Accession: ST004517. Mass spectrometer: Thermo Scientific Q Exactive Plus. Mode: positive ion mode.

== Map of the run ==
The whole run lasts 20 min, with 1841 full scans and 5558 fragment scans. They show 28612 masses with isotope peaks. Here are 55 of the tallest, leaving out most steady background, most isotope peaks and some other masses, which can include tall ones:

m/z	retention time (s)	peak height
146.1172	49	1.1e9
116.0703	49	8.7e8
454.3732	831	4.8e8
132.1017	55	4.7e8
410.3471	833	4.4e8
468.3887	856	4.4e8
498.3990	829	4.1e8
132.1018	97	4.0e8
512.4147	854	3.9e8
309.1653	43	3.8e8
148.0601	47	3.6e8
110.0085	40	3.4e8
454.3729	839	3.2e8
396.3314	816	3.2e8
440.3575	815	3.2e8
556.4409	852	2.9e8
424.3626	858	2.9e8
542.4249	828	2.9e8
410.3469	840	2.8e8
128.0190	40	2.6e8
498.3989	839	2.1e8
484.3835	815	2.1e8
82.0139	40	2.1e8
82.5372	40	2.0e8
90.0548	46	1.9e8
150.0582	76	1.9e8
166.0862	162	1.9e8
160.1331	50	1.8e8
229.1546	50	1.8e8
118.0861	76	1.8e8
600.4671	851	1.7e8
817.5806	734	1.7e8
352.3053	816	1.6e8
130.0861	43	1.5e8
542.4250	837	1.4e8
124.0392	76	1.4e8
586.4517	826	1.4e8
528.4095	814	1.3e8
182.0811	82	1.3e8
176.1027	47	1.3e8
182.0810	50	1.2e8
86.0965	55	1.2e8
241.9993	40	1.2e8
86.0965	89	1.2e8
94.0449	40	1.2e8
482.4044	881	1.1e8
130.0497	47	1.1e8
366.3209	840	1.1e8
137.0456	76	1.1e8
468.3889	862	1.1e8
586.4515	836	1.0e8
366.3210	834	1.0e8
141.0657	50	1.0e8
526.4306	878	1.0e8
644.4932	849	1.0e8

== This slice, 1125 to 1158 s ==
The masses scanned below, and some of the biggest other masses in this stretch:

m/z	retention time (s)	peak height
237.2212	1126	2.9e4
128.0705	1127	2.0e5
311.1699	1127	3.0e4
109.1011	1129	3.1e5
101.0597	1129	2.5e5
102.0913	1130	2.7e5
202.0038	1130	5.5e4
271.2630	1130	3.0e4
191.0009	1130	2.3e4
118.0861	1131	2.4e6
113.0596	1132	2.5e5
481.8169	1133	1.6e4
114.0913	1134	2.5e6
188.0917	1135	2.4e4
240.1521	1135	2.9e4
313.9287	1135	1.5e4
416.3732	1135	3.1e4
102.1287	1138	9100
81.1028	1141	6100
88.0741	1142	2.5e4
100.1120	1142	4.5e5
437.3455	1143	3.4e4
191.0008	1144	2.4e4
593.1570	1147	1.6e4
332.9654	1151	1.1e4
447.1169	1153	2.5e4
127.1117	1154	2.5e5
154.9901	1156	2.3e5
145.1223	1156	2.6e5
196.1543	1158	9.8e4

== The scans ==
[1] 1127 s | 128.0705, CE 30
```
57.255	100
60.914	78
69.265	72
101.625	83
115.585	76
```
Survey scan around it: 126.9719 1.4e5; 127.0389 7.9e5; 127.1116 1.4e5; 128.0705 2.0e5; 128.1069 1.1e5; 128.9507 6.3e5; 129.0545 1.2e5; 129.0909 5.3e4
Ion formula probably C6H10NO2+. Another ion of the same compound would help confirm this. Some main peaks are unassigned, so the spectrum may be mixed. The spectrum may be mixed.

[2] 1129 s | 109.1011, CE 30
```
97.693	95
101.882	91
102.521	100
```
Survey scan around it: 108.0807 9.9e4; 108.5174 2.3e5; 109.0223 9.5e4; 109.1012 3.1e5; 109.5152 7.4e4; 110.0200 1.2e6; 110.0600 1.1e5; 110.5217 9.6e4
Ion formula probably C8H13+. May be an in-source fragment. Some main peaks are unassigned, so the spectrum may be mixed. The spectrum may be mixed.

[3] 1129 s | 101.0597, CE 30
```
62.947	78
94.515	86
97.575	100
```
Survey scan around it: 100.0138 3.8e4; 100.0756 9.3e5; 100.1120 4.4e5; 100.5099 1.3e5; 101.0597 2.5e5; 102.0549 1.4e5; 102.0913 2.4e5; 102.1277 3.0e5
Ion formula probably C5H9O2+. Another ion of the same compound would help confirm this. Some main peaks are unassigned, so the spectrum may be mixed. The spectrum may be mixed.

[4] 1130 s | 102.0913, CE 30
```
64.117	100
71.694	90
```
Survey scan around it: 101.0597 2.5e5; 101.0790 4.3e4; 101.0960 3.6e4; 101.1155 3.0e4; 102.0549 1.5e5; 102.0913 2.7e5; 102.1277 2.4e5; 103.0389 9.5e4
Ion formula probably C5H12NO+. This scan alone may not settle the call. Some main peaks are unassigned, so the spectrum may be mixed. The spectrum may be mixed.

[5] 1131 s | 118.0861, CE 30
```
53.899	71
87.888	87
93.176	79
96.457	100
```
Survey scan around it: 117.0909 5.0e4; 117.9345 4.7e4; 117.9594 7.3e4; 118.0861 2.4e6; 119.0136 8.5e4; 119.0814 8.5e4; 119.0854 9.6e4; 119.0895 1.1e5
Ion formula probably C5H12NO2+. This scan alone may not settle the call. Some main peaks are unassigned, so the spectrum may be mixed.

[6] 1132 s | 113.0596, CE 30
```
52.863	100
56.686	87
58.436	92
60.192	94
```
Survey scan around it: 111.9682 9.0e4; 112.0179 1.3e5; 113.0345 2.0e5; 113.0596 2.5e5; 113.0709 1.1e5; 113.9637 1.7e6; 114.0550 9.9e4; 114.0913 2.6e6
Ion formula probably C6H9O2+. Another ion of the same compound would help confirm this. Some main peaks are unassigned, so the spectrum may be mixed. The spectrum may be mixed.

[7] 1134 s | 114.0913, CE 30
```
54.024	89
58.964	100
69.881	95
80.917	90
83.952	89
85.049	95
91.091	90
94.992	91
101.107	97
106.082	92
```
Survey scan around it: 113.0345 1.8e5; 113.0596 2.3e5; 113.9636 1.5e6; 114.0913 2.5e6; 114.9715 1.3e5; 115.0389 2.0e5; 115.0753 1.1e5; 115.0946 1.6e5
Ion formula probably C6H12NO+. Some main peaks are unassigned, so the spectrum may be mixed.

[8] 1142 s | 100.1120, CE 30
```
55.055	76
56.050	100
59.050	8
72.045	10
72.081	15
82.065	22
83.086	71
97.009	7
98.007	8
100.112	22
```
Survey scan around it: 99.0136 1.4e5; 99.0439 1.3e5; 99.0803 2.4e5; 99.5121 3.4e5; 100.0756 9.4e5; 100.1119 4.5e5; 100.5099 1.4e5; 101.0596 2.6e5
Ion formula probably C6H14N+. This spectrum alone may not be enough to confirm it. (p = 0.84) The spectrum may be mixed.
Peaks: m/z 55.055 C4H7+ | m/z 56.050 C3H6N+ | m/z 72.081 C4H10N+ | m/z 83.086 C6H11+ | m/z 100.112 C6H14N+ precursor
Ranked candidates for C6H13N [M+H]+: Cyclohexylamine, NC1CCCCC1 (0.42) | not listed (0.58)

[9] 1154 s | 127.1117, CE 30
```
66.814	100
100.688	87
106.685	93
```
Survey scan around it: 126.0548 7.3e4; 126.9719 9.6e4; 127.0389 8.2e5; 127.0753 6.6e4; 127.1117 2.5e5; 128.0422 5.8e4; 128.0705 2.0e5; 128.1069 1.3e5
Ion formula C8H15O+; adduct and structure open. Another ion of the same compound would help confirm this. Some main peaks are unassigned, so the spectrum may be mixed. The spectrum may be mixed.

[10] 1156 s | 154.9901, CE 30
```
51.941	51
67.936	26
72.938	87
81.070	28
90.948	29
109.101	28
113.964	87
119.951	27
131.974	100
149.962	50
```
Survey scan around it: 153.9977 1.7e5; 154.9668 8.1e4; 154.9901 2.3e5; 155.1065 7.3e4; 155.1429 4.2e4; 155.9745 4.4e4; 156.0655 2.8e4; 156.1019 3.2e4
Reads as inorganic or metal-containing ion. (p = 0.80) The spectrum may be mixed.

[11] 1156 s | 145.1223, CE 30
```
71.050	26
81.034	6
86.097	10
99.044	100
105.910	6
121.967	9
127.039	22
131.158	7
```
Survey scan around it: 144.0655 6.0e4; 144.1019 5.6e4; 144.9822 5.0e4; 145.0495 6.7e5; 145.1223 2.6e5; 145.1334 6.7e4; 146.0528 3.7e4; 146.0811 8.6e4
Low-mass fragments fit 86.097 C5H12N+, 71.050 C4H7O+. The spectrum may be mixed.

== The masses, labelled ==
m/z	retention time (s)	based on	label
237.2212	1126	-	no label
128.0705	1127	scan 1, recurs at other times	tentatively C6H10NO2+ (the spectrum may be mixed) (perhaps background, or a peak's tail)
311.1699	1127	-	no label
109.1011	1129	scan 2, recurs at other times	tentatively C8H13+ (the spectrum may be mixed) (perhaps background, or a peak's tail)
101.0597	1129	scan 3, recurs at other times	tentatively C5H9O2+ (the spectrum may be mixed) (perhaps background, or a peak's tail)
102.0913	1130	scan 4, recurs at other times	tentatively C5H12NO+ (the spectrum may be mixed) (perhaps background, or a peak's tail)
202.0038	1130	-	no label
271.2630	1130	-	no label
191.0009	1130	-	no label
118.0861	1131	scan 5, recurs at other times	tentatively C5H12NO2+ (the spectrum may be mixed) (perhaps background, or a peak's tail)
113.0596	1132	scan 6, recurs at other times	tentatively C6H9O2+ (the spectrum may be mixed) (perhaps background, or a peak's tail)
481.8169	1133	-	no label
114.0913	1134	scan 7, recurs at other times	tentatively C6H12NO+ (the spectrum may be mixed) (perhaps background, or a peak's tail)
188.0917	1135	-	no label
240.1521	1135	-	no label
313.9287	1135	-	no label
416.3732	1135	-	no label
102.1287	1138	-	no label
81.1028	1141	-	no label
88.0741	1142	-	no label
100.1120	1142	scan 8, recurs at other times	tentatively C6H14N+ (the spectrum may be mixed) (perhaps background, or a peak's tail)
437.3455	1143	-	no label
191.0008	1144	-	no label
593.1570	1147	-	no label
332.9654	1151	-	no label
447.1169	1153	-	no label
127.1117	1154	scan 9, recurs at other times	probably C8H15O+ (the spectrum may be mixed) (perhaps background, or a peak's tail)
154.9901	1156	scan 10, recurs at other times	probably an inorganic or metal-containing ion (perhaps background, or a peak's tail)
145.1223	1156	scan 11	no label
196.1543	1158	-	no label